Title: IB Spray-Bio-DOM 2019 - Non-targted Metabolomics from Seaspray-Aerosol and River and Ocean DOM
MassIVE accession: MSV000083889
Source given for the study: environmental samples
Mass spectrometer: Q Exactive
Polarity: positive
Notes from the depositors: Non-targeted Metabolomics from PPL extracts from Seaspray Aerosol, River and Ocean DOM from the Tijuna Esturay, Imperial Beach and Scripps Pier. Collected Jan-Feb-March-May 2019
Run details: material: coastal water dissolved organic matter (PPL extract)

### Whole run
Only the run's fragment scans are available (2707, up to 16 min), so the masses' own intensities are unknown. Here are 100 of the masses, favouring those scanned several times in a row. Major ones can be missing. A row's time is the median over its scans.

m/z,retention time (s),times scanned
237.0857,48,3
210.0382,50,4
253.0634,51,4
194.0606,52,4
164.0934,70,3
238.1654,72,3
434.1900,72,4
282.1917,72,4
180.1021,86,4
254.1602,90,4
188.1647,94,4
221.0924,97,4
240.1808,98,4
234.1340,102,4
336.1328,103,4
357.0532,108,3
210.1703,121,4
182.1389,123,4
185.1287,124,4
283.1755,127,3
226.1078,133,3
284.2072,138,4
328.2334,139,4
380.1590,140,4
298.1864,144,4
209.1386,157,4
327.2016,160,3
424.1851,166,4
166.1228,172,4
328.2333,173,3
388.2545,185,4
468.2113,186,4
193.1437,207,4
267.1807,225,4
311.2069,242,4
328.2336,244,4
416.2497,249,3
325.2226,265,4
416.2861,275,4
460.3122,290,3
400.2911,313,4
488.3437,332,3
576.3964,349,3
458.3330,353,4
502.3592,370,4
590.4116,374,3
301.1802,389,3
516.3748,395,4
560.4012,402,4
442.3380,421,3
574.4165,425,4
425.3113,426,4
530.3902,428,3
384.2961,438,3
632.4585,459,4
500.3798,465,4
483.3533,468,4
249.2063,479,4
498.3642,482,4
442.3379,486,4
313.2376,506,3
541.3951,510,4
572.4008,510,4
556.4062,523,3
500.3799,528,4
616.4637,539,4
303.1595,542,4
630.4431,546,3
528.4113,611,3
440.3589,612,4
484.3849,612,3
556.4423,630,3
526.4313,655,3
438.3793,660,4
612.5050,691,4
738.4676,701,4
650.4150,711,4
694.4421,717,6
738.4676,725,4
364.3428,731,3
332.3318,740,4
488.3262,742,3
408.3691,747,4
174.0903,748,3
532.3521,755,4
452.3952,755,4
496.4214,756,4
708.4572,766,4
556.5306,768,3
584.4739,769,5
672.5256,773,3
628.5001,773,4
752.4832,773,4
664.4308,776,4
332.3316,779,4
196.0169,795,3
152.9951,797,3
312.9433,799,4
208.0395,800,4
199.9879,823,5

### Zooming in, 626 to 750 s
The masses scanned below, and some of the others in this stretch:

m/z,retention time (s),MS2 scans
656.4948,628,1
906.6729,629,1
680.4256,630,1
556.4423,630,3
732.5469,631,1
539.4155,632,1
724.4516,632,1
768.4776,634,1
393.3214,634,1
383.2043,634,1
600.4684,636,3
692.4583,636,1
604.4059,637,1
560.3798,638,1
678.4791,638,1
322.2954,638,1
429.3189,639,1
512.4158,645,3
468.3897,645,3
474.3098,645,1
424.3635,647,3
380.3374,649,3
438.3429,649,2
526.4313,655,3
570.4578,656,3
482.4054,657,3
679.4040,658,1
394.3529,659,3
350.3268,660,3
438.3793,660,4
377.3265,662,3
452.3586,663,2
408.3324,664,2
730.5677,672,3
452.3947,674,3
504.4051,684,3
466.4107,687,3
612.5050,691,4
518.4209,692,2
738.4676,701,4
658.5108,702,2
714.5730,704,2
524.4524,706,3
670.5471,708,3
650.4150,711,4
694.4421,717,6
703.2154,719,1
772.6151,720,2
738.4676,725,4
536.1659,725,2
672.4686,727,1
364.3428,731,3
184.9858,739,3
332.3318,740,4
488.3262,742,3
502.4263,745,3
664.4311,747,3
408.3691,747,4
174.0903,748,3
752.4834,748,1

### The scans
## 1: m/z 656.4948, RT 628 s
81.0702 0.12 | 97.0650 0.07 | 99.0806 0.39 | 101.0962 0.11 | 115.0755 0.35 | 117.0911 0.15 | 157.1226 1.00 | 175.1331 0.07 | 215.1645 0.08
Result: C33H70NO11+; most likely C33H66O11 as [M+NH4]+. No structure assigned.
Candidates for C33H66O11 [M+NH4]+, with the chance of each:
- C=CCOCC(C)OCC(C)OCC(C)OCC(C)OCC(C)OCC(C)OCC(C)OCC(C)OCC(C)OCC(C)O (in silico), p=0.09
- C=CCOC(C)COC(C)COC(C)COC(C)COC(C)COC(C)COC(C)COC(C)COC(C)COC(C)CO (in silico), p=0.06
- C=CCOCCCOCCCOCCCOCCCOCCCOCCCOCCCOCCCOCCCOCC(C)O, p=0.05
- CCC(C)(C)C(=O)OCC(C)OCC(C)OCC(C)OCC(C)OCC(C)OCC(C)OCC(C)OCC(C)OCC(C)O, p=0.03
- something else, p=0.77

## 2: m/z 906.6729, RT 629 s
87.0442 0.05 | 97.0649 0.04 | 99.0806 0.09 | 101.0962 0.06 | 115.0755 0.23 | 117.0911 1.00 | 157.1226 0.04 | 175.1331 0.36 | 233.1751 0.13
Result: Likely CC(O)COC(C)COC(C)COC(C)COC(C)COC(C)COC(C)COC(C)COC(C)COC(C)COC(C)COC(C)COC(C)COC(C)COC(C)CO (C45H92O16, [M+NH4]+). Likely class: Organooxygen compounds.
Candidates for C45H92O16 [M+NH4]+, with the chance of each:
- CC(O)COC(C)COC(C)COC(C)COC(C)COC(C)COC(C)COC(C)COC(C)COC(C)COC(C)COC(C)COC(C)COC(C)COC(C)CO, p=0.77
- something else, p=0.23

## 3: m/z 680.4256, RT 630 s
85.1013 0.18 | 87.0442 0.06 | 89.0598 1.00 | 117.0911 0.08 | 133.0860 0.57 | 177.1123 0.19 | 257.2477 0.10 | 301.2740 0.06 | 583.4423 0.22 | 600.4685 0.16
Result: Mass differences fit SO3 to 600.4685. [M+NH4]+ of C30H62O13S; a weak lead is CCCCCCCCCCCCOCCOCCOCCOCCOCCOCCOCCOCCOCCOS(=O)(=O)O or something close to it. Likely class: Organic sulfuric acids and derivatives.

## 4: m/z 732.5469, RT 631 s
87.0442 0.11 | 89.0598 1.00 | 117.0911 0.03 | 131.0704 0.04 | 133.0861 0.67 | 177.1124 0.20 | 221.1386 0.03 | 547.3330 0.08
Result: [M+NH4]+ of C36H74O13; a weak lead is CCCCCCCCCCCCOCCOCCOCCOCCOCCOCCOCCOCCOCCOCCOCCOCCO or something close to it. Likely class: Organooxygen compounds.

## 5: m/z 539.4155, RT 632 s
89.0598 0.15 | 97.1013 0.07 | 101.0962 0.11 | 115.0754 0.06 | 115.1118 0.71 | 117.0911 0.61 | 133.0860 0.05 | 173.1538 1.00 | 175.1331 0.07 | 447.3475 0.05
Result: Ion formula probably C28H59O9+.
Candidates for C28H58O9 [M+H]+, with the chance of each:
- CCCCOCC(C)OCC(C)OCC(C)OCC(C)OCC(C)OCC(C)OCC(C)OCC(C)O, p=0.10
- something else, p=0.90

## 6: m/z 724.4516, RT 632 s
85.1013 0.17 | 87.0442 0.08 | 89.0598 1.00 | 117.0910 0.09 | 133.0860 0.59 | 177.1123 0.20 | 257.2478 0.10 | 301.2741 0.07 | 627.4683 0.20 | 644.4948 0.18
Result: Mass differences fit SO3 to 644.4948. [M+NH4]+ of C32H66O14S; a weak lead is CCCCCCCCCCCCOCCOCCOCCOCCOCCOCCOCCOCCOCCOCCOS(=O)(=O)O or something close to it. Likely class: Organic sulfuric acids and derivatives.

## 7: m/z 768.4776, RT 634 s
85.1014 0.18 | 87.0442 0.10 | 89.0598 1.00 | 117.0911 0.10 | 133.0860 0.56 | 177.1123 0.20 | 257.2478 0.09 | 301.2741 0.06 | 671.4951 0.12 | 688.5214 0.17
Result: Mass differences fit SO3 to 688.5214. [M+NH4]+ of C34H70O15S; a weak lead is CCCCCCCCCCCCOCCOCCOCCOCCOCCOCCOCCOCCOCCOCCOCCOS(=O)(=O)O or something close to it.
Candidates for C34H70O15S [M+NH4]+, with the chance of each:
- CCCCCCCCCCCCOCCOCCOCCOCCOCCOCCOCCOCCOCCOCCOCCOS(=O)(=O)O, p=0.47
- something else, p=0.53

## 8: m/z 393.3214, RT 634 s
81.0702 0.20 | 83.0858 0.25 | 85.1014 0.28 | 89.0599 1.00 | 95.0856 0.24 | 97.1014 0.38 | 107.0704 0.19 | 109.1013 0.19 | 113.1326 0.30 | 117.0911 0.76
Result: C21H45O6+; most likely C21H44O6 as [M+H]+. No structure assigned.

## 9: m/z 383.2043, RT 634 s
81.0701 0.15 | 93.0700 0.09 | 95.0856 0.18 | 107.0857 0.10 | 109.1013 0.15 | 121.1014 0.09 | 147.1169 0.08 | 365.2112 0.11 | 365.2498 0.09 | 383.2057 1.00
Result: [M+Na]+ of C18H32O7; a weak lead is Tributyl citrate, CCCCOC(=O)CC(O)(CC(=O)OCCCC)C(=O)OCCCC or something close to it.
Candidates for C18H32O7 [M+Na]+, with the chance of each:
- Tributyl citrate, CCCCOC(=O)CC(O)(CC(=O)OCCCC)C(=O)OCCCC, p=0.36
- tris(2-methylpropyl) 2-hydroxypropane-1,2,3-tricarboxylate, CC(C)COC(=O)CC(O)(CC(=O)OCC(C)C)C(=O)OCC(C)C, p=0.04
- something else, p=0.60

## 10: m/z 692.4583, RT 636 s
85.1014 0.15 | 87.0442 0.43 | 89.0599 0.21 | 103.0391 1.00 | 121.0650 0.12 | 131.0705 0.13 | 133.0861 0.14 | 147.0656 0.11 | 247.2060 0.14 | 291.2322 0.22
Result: [M+NH4]+ of C35H62O12; a weak lead is CCCCCCCCCc1ccc(OCCOCCOCCOCCOCCOCCOCCOCCOCCOCC(=O)O)cc1 or something close to it.
Candidates for C35H62O12 [M+NH4]+, with the chance of each:
- CCCCCCCCCc1ccc(OCCOCCOCCOCCOCCOCCOCCOCCOCCOCC(=O)O)cc1, p=0.27
- CCC(C)CCC(CC)c1ccc(OCCOCCOCCOCCOCCOCCOCCOCCOCCOCC(=O)O)cc1, p=0.03
- something else, p=0.70

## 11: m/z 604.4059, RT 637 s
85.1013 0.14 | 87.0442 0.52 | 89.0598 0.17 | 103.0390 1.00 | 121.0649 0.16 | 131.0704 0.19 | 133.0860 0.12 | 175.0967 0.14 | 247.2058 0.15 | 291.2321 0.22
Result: [M+NH4]+ of C31H54O10; a weak lead is CCCCCCCCCc1ccc(OCCOCCOCCOCCOCCOCCOCCOCC(=O)O)cc1 or something close to it. Likely class: Phenol ethers.
Candidates for C31H54O10 [M+NH4]+, with the chance of each:
- CCCCCCCCCc1ccc(OCCOCCOCCOCCOCCOCCOCCOCC(=O)O)cc1, p=0.39
- CCC(C)CCC(CC)c1ccc(OCCOCCOCCOCCOCCOCCOCCOCC(=O)O)cc1, p=0.05
- CCCCCCC(C)(C)c1ccc(OCCOCCOCCOCCOCCOCCOCCOCC(=O)O)cc1 (in silico), p=0.03
- something else, p=0.53

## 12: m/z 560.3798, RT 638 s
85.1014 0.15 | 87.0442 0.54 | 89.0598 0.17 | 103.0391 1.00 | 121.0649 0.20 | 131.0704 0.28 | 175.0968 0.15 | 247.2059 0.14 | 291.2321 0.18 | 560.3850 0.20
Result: [M+NH4]+ of C29H50O9; a weak lead is CCCCCCCCCc1ccc(OCCOCCOCCOCCOCCOCCOCC(=O)O)cc1 or something close to it.
Candidates for C29H50O9 [M+NH4]+, with the chance of each:
- CCCCCCCCCc1ccc(OCCOCCOCCOCCOCCOCCOCC(=O)O)cc1, p=0.36
- CCC(C)CCC(CC)c1ccc(OCCOCCOCCOCCOCCOCCOCC(=O)O)cc1, p=0.08
- something else, p=0.56

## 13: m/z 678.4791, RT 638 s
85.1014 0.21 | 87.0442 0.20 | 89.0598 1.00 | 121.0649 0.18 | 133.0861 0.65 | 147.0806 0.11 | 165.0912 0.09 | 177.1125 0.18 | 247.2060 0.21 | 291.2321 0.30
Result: [M+NH4]+ of C35H64O11; a weak lead is CCCCCCCCCc1ccc(OCCOCCOCCOCCOCCOCCOCCOCCOCCOCCO)cc1 or something close to it.
Candidates for C35H64O11 [M+NH4]+, with the chance of each:
- CCCCCCCCCc1ccc(OCCOCCOCCOCCOCCOCCOCCOCCOCCOCCO)cc1, p=0.18
- CCCCCCC(C)(C)c1ccc(OCCOCCOCCOCCOCCOCCOCCOCCOCCOCCO)cc1, p=0.14
- CC(C)CC(C)CC(C)c1ccc(OCCOCCOCCOCCOCCOCCOCCOCCOCCOCCO)cc1, p=0.06
- something else, p=0.62

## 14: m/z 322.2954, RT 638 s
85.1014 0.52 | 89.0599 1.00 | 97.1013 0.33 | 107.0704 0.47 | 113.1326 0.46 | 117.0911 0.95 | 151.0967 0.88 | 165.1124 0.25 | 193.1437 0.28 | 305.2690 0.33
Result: Mass differences fit NH3 to 305.2690. [M+NH4]+ of C17H36O4; a weak lead is 2-[2-(2-undecoxyethoxy)ethoxy]ethanol, CCCCCCCCCCCOCCOCCOCCO or something close to it. Likely class: Organooxygen compounds.
Candidates for C17H36O4 [M+NH4]+, with the chance of each:
- 2-[2-(2-undecoxyethoxy)ethoxy]ethanol, CCCCCCCCCCCOCCOCCOCCO, p=0.22
- 2-[2-[2-(4-methyldecoxy)ethoxy]ethoxy]ethanol, CCCCCCC(C)CCCOCCOCCOCCO, p=0.04
- something else, p=0.74

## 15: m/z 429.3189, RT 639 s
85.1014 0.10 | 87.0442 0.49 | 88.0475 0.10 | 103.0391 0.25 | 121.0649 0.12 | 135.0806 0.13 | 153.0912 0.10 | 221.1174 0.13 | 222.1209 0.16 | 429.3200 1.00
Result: Likely Laureth-5, CCCCCCCCCCCCOCCOCCOCCOCCOCCO or a close isomer (C22H46O6, [M+Na]+). Likely class: Organooxygen compounds. Another ion of the same compound would help confirm this.

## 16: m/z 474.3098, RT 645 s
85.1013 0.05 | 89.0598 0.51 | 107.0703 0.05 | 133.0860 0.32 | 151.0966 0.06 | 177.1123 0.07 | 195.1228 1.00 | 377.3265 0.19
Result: [M+NH4]+ of C21H44O8S; a weak lead is CCCCCCCCCCCCCOCCOCCOCCOCCOS(=O)(=O)O or something close to it. Likely class: Organic sulfuric acids and derivatives.
Candidates for C21H44O8S [M+NH4]+, with the chance of each:
- CCCCCCCCCCCCCOCCOCCOCCOCCOS(=O)(=O)O, p=0.37
- something else, p=0.63

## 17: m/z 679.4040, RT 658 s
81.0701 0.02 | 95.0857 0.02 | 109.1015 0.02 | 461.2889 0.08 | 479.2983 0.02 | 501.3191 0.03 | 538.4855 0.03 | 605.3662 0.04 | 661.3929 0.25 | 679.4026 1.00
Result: Mass differences fit H2O to 661.3929. [M+Na]+ of C35H60O11; a weak lead is CCC1(C2OC(C3OC(O)(CO)C(C)CC3C)CC2C)CCC(C2(C)CCC3(CC(O)C(C)C(C(C)C(O)C(C)C(=O)O)O3)O2)O1 or something close to it. Likely class: Fatty Acyls.
Candidates for C35H60O11 [M+Na]+, with the chance of each:
- CCC1(C2OC(C3OC(O)(CO)C(C)CC3C)CC2C)CCC(C2(C)CCC3(CC(O)C(C)C(C(C)C(O)C(C)C(=O)O)O3)O2)O1, p=0.34
- CCC1(C2OC(C3OC(O)(CO)C(C)CC3C)CC2C)CCC(C2(C)CCC3(CC(O)C(C)C(C(C)C(O)CCC(=O)O)O3)O2)O1, p=0.04
- CCC1(C2CCC(C)(C3OC(C4OC(O)(CO)C(C)CC4C)CC3C)O2)CCC2(CC(O)C(C)C(C(C)C(O)C(C)C(=O)O)O2)O1 (in silico), p=0.04
- Monensin B, COC(C(C)C(=O)O)C(C)C1OC2(CCC(C)(C3CCC(C)(C4OC(C5OC(O)(CO)C(C)CC5C)CC4C)O3)O2)CC(O)C1C, p=0.04
- something else, p=0.54

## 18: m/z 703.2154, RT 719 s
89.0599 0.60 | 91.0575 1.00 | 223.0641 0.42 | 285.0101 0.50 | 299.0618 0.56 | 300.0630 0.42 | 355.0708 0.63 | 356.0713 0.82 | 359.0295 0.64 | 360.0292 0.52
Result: Reads as siloxane background ion.

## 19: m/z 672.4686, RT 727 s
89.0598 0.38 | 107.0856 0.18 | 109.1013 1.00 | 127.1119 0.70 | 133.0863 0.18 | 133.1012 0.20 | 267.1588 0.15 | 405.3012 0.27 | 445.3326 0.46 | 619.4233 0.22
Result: [M+NH4]+ of C36H62O10; a weak lead is 26-Deoxymonensin A, CCC1(C2OC(C3OC(C)(O)C(C)CC3C)CC2C)CCC(C2(C)CCC3(CC(O)C(C)C(C(C)C(OC)C(C)C(=O)O)O3)O2)O1 or something close to it.
Candidates for C36H62O10 [M+NH4]+, with the chance of each:
- 26-Deoxymonensin A, CCC1(C2OC(C3OC(C)(O)C(C)CC3C)CC2C)CCC(C2(C)CCC3(CC(O)C(C)C(C(C)C(OC)C(C)C(=O)O)O3)O2)O1, p=0.10
- CCC1(C2OCC(C3OC(O)(CO)C(C)CC3C)C2C)CCC(C2(C)CCC3(CC(O)C(C)C(C(C)C(CO)C(C)C=O)O3)O2)O1, p=0.04
- something else, p=0.86

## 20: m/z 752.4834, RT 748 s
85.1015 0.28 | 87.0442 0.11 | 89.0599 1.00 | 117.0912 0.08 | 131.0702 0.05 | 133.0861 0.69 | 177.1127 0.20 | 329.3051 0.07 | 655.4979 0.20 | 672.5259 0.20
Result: Mass differences fit SO3 to 672.5259. [M+NH4]+ of C34H70O14S; a weak lead is CCCCCCCCCCCCCCOCCOCCOCCOCCOCCOCCOCCOCCOCCOCCOS(=O)(=O)O or something close to it.

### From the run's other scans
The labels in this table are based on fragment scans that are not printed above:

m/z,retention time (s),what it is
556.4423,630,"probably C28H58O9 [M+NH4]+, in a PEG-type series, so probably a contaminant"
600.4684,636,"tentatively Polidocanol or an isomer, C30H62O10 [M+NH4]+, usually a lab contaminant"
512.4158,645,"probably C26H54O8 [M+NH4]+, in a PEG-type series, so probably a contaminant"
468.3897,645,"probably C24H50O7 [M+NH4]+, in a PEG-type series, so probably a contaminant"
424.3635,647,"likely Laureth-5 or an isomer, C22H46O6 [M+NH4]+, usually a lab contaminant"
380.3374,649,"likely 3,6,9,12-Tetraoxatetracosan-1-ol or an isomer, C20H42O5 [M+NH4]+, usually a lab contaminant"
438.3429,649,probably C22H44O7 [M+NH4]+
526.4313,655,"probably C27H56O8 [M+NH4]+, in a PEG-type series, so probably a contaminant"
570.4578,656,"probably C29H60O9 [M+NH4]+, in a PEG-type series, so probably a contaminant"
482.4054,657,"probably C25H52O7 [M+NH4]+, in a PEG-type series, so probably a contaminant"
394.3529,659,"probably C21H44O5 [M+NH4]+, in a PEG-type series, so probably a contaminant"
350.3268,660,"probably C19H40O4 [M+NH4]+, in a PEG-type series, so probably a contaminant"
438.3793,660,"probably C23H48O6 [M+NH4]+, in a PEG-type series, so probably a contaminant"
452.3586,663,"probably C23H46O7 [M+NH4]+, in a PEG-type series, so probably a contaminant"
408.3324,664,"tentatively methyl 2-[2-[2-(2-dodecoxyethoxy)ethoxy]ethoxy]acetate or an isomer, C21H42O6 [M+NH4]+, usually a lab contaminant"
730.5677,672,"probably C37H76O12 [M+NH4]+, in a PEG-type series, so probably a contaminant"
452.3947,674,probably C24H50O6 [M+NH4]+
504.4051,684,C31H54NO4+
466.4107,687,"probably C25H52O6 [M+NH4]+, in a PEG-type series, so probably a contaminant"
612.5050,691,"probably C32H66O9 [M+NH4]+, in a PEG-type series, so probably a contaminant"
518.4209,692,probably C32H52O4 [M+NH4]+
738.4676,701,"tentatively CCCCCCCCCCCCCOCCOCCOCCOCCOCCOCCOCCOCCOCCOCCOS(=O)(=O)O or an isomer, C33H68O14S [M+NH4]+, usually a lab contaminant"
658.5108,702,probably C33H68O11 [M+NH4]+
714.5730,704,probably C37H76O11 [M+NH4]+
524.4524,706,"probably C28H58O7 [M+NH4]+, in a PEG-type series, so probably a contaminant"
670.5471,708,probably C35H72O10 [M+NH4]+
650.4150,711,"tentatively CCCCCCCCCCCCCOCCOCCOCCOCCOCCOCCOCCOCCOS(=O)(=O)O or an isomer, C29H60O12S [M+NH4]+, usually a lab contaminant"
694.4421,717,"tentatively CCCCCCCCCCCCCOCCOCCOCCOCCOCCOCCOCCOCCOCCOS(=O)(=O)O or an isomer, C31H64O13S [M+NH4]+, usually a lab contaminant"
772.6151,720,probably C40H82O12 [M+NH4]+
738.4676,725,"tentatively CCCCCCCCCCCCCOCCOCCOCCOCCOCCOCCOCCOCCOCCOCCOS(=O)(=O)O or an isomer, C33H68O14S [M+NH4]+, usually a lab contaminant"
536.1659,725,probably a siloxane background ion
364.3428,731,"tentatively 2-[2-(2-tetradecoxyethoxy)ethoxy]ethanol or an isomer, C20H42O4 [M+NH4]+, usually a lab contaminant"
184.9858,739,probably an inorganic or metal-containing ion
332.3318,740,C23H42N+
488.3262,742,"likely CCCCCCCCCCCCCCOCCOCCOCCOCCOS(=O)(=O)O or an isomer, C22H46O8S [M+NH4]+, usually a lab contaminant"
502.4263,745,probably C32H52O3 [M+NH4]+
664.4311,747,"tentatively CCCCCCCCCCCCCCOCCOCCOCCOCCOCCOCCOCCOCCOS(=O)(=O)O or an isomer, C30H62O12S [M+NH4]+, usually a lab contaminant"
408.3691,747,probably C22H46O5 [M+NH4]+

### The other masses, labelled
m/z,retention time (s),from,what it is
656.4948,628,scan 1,"probably C33H66O11 [M+NH4]+, in a PEG-type series, so probably a contaminant"
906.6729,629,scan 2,"likely CC(O)COC(C)COC(C)COC(C)COC(C)COC(C)COC(C)COC(C)COC(C)COC(C)COC(C)COC(C)COC(C)COC(C)COC(C)CO, C45H92O16 [M+NH4]+, usually a lab contaminant"
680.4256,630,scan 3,"tentatively CCCCCCCCCCCCOCCOCCOCCOCCOCCOCCOCCOCCOCCOS(=O)(=O)O or an isomer, C30H62O13S [M+NH4]+, usually a lab contaminant"
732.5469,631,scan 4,"tentatively CCCCCCCCCCCCOCCOCCOCCOCCOCCOCCOCCOCCOCCOCCOCCOCCO or an isomer, C36H74O13 [M+NH4]+, usually a lab contaminant"
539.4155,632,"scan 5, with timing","probably [M+H]+ of the molecule that gives 556.4423 (C28H58O9), in a PEG-type series, so probably a contaminant"
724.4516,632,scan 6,"tentatively CCCCCCCCCCCCOCCOCCOCCOCCOCCOCCOCCOCCOCCOCCOS(=O)(=O)O or an isomer, C32H66O14S [M+NH4]+, usually a lab contaminant"
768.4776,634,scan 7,"tentatively CCCCCCCCCCCCOCCOCCOCCOCCOCCOCCOCCOCCOCCOCCOCCOS(=O)(=O)O or an isomer, C34H70O15S [M+NH4]+, usually a lab contaminant"
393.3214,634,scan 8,probably C21H44O6 [M+H]+
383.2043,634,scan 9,"tentatively Tributyl citrate or an isomer, C18H32O7 [M+Na]+, usually a lab contaminant"
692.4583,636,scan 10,"tentatively CCCCCCCCCc1ccc(OCCOCCOCCOCCOCCOCCOCCOCCOCCOCC(=O)O)cc1 or an isomer, C35H62O12 [M+NH4]+, usually a lab contaminant"
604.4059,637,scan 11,"tentatively CCCCCCCCCc1ccc(OCCOCCOCCOCCOCCOCCOCCOCC(=O)O)cc1 or an isomer, C31H54O10 [M+NH4]+, usually a lab contaminant"
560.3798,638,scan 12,"tentatively CCCCCCCCCc1ccc(OCCOCCOCCOCCOCCOCCOCC(=O)O)cc1 or an isomer, C29H50O9 [M+NH4]+, usually a lab contaminant"
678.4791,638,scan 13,"tentatively CCCCCCCCCc1ccc(OCCOCCOCCOCCOCCOCCOCCOCCOCCOCCO)cc1 or an isomer, C35H64O11 [M+NH4]+, usually a lab contaminant"
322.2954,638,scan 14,"tentatively 2-[2-(2-undecoxyethoxy)ethoxy]ethanol or an isomer, C17H36O4 [M+NH4]+, usually a lab contaminant"
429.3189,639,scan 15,"likely Laureth-5 or an isomer, C22H46O6 [M+Na]+, usually a lab contaminant"
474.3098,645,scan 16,"tentatively CCCCCCCCCCCCCOCCOCCOCCOCCOS(=O)(=O)O or an isomer, C21H44O8S [M+NH4]+, usually a lab contaminant"
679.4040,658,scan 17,"tentatively CCC1(C2OC(C3OC(O)(CO)C(C)CC3C)CC2C)CCC(C2(C)CCC3(CC(O)C(C)C(C(C)C(O)C(C)C(=O)O)O3)O2)O1 or an isomer, C35H60O11 [M+Na]+"
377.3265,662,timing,"probably [M+H]+ of the molecule that gives 394.3529 (C21H44O5), in a PEG-type series, so probably a contaminant"
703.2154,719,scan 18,probably a siloxane background ion
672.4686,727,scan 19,"tentatively 26-Deoxymonensin A or an isomer, C36H62O10 [M+NH4]+"
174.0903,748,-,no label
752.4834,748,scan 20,"tentatively CCCCCCCCCCCCCCOCCOCCOCCOCCOCCOCCOCCOCCOCCOCCOS(=O)(=O)O or an isomer, C34H70O14S [M+NH4]+, usually a lab contaminant"

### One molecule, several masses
- At 630 s, 2 masses probably come from one molecule, C28H58O9, in a PEG-type series, so probably a contaminant: 556.4423 [M+NH4]+ and 539.4155 [M+H]+.
- At 659 s, 2 masses probably come from one molecule, C21H44O5, in a PEG-type series, so probably a contaminant: 394.3529 [M+NH4]+ and 377.3265 [M+H]+.